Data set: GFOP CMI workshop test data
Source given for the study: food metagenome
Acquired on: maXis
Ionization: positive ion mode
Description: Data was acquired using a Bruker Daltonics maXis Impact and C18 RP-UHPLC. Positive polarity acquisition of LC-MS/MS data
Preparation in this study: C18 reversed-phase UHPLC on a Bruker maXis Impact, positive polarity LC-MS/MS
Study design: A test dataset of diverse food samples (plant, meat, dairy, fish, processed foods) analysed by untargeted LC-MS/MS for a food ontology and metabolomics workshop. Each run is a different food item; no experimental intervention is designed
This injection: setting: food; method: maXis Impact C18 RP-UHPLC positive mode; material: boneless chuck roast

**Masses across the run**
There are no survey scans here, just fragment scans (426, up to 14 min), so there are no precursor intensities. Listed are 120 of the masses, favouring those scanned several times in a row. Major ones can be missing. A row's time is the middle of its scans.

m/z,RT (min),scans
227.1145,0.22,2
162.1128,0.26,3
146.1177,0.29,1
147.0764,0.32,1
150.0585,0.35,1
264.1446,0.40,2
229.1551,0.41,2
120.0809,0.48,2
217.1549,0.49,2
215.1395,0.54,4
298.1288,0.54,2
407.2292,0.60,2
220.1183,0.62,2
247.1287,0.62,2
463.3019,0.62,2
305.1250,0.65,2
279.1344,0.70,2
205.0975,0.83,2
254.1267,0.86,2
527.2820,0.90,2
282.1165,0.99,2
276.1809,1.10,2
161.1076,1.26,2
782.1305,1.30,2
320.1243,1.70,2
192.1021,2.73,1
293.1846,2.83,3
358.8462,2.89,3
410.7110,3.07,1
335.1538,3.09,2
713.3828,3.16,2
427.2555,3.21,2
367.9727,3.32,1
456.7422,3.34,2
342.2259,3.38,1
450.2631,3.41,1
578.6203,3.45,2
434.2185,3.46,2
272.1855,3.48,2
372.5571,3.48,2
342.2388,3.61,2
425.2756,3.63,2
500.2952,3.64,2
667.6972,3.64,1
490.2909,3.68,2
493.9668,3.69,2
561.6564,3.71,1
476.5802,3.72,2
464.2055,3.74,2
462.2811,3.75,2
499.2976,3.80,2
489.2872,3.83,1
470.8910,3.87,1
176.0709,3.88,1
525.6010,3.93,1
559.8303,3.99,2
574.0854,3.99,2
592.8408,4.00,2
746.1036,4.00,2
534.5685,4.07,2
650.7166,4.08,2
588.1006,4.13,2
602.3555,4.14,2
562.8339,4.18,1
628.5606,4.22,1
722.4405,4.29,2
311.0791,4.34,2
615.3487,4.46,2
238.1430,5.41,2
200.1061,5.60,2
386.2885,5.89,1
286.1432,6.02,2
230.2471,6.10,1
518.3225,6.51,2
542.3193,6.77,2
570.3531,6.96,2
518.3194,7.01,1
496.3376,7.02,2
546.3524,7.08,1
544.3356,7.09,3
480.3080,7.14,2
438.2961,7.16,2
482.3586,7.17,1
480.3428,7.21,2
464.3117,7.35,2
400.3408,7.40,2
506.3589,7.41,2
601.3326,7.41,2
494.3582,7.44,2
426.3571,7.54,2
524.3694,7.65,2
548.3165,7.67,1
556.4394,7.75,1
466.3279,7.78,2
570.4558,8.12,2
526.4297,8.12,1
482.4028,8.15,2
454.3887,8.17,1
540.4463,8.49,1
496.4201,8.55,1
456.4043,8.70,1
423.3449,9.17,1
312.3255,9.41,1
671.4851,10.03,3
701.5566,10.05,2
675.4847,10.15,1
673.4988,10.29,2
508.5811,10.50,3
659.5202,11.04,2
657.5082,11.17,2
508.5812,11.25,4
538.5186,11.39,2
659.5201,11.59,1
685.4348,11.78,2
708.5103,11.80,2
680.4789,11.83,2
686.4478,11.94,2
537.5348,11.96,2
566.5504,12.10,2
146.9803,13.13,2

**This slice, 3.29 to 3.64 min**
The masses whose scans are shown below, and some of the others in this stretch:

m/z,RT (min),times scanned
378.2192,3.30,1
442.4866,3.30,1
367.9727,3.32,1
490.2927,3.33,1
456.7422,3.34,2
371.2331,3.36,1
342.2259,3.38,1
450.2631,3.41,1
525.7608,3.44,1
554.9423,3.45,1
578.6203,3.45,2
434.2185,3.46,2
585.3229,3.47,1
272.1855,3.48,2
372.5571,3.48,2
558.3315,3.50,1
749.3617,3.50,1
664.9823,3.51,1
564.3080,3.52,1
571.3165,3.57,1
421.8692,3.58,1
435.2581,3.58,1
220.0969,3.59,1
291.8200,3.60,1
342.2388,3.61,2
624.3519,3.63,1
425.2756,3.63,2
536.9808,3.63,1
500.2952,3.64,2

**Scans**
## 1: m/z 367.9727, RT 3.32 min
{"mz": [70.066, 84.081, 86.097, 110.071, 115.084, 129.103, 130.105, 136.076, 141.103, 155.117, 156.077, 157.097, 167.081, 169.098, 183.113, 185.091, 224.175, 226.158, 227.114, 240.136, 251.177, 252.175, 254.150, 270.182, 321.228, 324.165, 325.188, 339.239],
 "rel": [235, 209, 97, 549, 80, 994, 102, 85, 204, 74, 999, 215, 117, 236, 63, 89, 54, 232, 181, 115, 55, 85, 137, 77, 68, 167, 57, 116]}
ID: By mass alone: 141.103 C7H13N2O+, 86.097 C5H12N+, 84.081 C5H10N+, 70.066 C4H8N+. No confident formula. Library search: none.

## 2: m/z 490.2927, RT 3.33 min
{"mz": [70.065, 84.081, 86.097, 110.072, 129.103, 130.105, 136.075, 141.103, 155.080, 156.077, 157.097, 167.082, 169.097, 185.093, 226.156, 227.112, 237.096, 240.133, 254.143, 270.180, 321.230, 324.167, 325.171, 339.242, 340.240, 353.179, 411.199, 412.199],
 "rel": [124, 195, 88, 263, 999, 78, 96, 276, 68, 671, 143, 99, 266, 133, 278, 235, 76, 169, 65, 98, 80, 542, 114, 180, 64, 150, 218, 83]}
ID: By mass alone: 86.097 C5H12N+, 84.081 C5H10N+, 70.065 C4H8N+. No confident formula. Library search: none.

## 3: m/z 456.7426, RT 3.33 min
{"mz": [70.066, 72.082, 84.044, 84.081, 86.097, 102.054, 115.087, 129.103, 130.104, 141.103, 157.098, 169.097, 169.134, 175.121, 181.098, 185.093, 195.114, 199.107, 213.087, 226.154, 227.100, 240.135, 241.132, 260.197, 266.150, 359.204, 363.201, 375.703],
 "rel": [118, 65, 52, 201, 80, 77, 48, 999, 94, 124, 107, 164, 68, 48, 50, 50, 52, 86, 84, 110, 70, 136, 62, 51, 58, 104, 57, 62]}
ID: By mass alone: 102.054 C4H8NO2+, 86.097 C5H12N+, 84.081 C5H10N+, 84.044 C4H6NO+, 72.082 C4H10N+, 70.066 C4H8N+. No confident formula. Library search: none.

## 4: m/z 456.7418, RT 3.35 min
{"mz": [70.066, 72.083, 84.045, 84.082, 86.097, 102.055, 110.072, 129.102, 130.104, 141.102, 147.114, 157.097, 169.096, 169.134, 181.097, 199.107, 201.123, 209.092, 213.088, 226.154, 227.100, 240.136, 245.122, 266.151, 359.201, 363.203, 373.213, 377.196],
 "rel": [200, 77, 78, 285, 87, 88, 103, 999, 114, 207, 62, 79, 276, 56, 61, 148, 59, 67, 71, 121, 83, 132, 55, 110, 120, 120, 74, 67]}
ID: By mass alone: 102.055 C4H8NO2+, 86.097 C5H12N+, 84.082 C5H10N+, 84.045 C4H6NO+, 70.066 C4H8N+. No confident formula. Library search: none.

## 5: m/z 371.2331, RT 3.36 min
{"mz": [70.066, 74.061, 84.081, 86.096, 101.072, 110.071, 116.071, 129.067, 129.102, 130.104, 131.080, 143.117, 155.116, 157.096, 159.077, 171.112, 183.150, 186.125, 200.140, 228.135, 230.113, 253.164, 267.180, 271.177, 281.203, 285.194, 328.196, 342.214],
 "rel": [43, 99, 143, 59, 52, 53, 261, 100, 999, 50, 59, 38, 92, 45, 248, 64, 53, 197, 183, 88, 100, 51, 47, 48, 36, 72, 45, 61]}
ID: By mass alone: 116.071 C5H10NO2+, 101.072 C4H9N2O+, 86.096 C5H12N+, 84.081 C5H10N+, 74.061 C3H8NO+. Ranked ion formulas (unconfirmed): C22H31N2O3+, score 0.20. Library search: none.

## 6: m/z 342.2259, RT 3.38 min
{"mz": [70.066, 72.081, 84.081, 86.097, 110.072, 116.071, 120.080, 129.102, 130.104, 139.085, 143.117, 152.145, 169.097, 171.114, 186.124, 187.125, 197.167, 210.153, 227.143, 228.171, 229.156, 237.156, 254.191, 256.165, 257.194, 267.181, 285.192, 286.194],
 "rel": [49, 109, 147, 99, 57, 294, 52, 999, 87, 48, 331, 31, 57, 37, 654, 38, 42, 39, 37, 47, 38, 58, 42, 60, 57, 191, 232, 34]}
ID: By mass alone: 116.071 C5H10NO2+, 86.097 C5H12N+, 84.081 C5H10N+, 72.081 C4H10N+. No confident formula. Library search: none.

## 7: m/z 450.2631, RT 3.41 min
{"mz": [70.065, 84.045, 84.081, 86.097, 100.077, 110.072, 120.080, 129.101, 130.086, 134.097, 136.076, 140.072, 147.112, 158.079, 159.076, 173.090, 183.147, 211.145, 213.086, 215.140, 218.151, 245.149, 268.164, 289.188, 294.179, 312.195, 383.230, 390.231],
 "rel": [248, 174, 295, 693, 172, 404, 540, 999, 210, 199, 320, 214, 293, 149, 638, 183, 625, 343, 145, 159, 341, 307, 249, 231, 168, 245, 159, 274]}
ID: Best ion formula, uncertain: C21H41NO7P+. The call may need more than this one scan.

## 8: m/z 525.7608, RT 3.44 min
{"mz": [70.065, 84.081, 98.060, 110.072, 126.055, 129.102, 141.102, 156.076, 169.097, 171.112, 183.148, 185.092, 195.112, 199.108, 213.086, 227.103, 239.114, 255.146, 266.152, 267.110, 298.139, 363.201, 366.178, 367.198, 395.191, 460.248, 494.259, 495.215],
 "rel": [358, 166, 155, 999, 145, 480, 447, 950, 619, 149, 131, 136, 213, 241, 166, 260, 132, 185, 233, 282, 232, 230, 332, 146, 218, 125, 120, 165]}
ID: By mass alone: 84.081 C5H10N+, 70.065 C4H8N+. No confident formula. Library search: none.

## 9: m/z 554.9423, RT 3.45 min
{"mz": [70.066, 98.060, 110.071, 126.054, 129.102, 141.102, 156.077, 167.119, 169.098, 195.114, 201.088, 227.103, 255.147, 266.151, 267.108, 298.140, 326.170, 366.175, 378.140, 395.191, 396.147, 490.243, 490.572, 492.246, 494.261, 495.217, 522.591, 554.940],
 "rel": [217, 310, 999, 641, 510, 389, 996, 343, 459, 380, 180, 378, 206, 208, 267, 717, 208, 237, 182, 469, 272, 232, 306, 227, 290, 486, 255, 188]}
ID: By mass alone: 70.066 C4H8N+. No confident formula. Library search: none.

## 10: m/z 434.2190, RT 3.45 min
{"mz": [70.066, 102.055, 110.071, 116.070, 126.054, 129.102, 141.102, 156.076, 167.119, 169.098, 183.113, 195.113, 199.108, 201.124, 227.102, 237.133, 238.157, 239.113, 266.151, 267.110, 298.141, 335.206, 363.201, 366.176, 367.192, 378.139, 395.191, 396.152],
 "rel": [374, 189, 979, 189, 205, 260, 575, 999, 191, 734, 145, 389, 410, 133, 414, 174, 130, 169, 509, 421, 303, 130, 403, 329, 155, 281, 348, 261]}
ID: By mass alone: 116.070 C5H10NO2+, 102.055 C4H8NO2+, 70.066 C4H8N+. No confident formula. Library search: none.

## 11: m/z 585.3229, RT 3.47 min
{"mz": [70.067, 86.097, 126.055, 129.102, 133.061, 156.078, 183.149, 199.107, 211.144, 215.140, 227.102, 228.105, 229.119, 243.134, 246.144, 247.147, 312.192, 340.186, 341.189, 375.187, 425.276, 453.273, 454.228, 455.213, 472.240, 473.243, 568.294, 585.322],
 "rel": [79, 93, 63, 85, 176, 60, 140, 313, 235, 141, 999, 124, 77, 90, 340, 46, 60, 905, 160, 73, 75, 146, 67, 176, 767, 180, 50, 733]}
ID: Likely formula C26H44N6O9 ([M+H]+, ion C26H45N6O9+).
Annotated peaks: 585.322: precursor; 568.294: C26H42N5O9+ loss of NH3; 455.213: C20H31N4O8+; 454.228: C20H32N5O7+; 375.187: C15H27N4O7+; 340.186: C16H26N3O5+; 312.192: C15H26N3O4+; 246.144: C10H20N3O4+; 215.140: C10H19N2O3+; 211.144: C11H19N2O2+; 199.107: C9H15N2O3+; 183.149: C10H19N2O+; 156.078: C6H10N3O2+; 133.061: C4H9N2O3+; 129.102: C6H13N2O+; 126.055: C6H8NO2+; 86.097: C5H12N+
Ranked candidates for C26H44N6O9 [M+H]+: CCC(C)C(N)C(=O)N1CCCC1C(=O)NC(CCC(=O)O)C(=O)NC(C(=O)NC(CC(N)=O)C(=O)O)C(C)CC (in silico) 0.11; CCC(C)C(N)C(=O)N1CCCC1C(=O)NC(CCC(=O)O)C(=O)NC(CC(C)C)C(=O)NC(CC(N)=O)C(=O)O (in silico) 0.04; something else 0.85

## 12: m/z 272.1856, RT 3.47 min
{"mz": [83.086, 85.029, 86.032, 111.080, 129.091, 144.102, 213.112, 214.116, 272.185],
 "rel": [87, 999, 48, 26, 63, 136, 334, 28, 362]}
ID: CAR 7:1, C14H25NO4, [M+H]+; acylcarnitine by its class-specific fragments.
Annotated peaks: 272.185: precursor; 213.112: C11H17O4+ loss of C3H9N; 144.102: C7H14NO2+; 129.091: C7H13O2+; 85.029: C4H5O2+; 83.086: C6H11+

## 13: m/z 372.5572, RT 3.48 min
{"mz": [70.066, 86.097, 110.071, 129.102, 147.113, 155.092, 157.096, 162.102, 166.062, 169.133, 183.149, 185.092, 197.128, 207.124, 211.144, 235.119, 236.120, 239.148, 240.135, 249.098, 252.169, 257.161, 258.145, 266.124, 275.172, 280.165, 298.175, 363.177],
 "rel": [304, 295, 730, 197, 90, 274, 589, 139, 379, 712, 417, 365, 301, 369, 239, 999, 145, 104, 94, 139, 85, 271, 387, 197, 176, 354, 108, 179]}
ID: By mass alone: 86.097 C5H12N+, 70.066 C4H8N+. No confident formula. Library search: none.

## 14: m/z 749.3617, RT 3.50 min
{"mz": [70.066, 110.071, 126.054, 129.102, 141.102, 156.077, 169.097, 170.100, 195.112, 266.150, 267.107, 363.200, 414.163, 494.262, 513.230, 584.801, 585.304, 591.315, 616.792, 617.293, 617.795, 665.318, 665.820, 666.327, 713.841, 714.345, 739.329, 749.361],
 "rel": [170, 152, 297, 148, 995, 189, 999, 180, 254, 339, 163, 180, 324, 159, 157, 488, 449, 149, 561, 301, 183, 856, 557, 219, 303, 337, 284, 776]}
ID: By mass alone: 70.066 C4H8N+. No confident formula. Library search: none.

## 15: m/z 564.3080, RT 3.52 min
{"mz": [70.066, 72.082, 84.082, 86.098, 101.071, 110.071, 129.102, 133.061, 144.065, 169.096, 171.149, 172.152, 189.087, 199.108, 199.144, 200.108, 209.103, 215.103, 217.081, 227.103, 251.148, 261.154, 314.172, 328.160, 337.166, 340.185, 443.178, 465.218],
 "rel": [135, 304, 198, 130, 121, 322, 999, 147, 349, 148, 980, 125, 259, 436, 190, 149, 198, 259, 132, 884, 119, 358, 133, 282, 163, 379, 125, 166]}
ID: By mass alone: 144.065 C6H10NO3+, 101.071 C4H9N2O+, 86.098 C5H12N+, 84.082 C5H10N+, 72.082 C4H10N+, 70.066 C4H8N+. No confident formula. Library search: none.

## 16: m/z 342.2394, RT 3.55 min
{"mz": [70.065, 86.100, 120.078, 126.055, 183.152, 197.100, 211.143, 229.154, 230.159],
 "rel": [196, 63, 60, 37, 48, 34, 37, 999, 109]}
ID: C17H31N3O4, seen as [M+H]+. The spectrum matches diprotin A, CCC(C)C(N)C(=O)N1CCCC1C(=O)NC(C(=O)O)C(C)CC (MSI level 2). A positional isomer or stereoisomer could give the same spectrum.
Annotated peaks: 229.154: C11H21N2O3+; 211.143: C11H19N2O2+; 126.055: C6H8NO2+; 70.065: C4H8N+

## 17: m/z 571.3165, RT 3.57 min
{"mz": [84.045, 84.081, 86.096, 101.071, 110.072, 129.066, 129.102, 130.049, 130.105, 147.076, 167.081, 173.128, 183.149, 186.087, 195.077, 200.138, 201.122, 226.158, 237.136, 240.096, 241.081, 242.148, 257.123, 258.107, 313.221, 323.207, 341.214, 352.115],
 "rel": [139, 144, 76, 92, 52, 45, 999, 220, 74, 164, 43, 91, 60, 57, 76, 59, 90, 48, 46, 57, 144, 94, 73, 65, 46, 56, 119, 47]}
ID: By mass alone: 101.071 C4H9N2O+, 86.096 C5H12N+, 84.081 C5H10N+, 84.045 C4H6NO+. No confident formula. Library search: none.

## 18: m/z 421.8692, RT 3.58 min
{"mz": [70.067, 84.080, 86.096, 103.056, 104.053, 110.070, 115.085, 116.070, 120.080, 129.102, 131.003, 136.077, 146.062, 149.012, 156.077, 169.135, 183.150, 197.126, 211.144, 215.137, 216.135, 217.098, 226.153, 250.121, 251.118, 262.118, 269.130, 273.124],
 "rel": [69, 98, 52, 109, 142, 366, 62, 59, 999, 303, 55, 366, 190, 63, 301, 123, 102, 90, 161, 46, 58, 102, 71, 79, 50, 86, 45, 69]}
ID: By mass alone: 169.135 C9H17N2O+, 136.077 C8H10NO+, 116.070 C5H10NO2+, 86.096 C5H12N+, 84.080 C5H10N+. No confident formula. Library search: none.

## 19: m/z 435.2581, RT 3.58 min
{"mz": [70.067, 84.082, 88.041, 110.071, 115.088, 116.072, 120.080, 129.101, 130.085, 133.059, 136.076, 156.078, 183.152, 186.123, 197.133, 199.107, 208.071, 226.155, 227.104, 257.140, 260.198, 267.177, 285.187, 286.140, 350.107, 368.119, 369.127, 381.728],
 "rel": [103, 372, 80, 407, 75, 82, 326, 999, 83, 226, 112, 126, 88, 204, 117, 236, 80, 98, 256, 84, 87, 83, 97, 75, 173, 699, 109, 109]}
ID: By mass alone: 116.072 C5H10NO2+, 115.088 C5H11N2O+, 84.082 C5H10N+. No confident formula. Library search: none.

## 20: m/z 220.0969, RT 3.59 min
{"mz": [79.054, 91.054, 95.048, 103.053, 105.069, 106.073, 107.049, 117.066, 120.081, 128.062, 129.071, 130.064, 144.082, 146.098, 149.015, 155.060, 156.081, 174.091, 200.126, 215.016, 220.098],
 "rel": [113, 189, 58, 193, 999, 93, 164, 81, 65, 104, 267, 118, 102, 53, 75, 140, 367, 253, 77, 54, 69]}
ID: Ion formula C12H14NO3+; adduct and structure open.
Annotated peaks: 220.098: precursor; 174.091: C11H12NO+ loss of CH2O2; 156.081: C11H10N+ loss of CH2O2 + H2O; 144.082: C10H10N+ loss of C2H4O3; 130.064: C9H8N+ loss of C3H6O3; 129.071: C10H9+ loss of C2H5NO3; 120.081: C8H10N+; 107.049: C7H7O+; 105.069: C8H9+; 103.053: C8H7+; 95.048: C6H7O+; 91.054: C7H7+; 79.054: C6H7+

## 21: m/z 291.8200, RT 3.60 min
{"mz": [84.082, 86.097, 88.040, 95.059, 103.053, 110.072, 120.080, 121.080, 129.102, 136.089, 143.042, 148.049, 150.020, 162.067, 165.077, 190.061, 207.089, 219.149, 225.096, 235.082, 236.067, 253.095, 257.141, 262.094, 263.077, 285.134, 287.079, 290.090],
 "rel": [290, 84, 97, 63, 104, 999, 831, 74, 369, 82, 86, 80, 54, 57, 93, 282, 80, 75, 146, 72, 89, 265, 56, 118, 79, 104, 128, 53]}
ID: By mass alone: 88.040 C3H6NO2+, 86.097 C5H12N+, 84.082 C5H10N+. No confident formula. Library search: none.

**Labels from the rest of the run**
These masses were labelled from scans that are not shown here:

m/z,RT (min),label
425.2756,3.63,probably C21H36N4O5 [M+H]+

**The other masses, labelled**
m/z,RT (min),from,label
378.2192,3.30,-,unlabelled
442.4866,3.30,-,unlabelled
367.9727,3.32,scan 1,unlabelled
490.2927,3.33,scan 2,unlabelled
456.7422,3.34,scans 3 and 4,unlabelled
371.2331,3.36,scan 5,unlabelled
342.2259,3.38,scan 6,unlabelled
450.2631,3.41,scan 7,tentatively C21H41NO7P+
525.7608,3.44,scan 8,unlabelled
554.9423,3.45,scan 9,unlabelled
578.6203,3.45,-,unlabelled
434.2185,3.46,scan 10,unlabelled
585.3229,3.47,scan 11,probably C26H44N6O9 [M+H]+
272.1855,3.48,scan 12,"CAR 7:1, C14H25NO4 [M+H]+"
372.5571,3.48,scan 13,unlabelled
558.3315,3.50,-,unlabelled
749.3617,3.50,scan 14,unlabelled
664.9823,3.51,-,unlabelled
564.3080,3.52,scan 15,unlabelled
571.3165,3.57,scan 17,unlabelled
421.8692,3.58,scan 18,unlabelled
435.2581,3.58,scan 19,unlabelled
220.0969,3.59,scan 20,C12H14NO3+
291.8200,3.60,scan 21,unlabelled
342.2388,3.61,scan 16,"putatively diprotin A or an isomer, C17H31N3O4 [M+H]+"
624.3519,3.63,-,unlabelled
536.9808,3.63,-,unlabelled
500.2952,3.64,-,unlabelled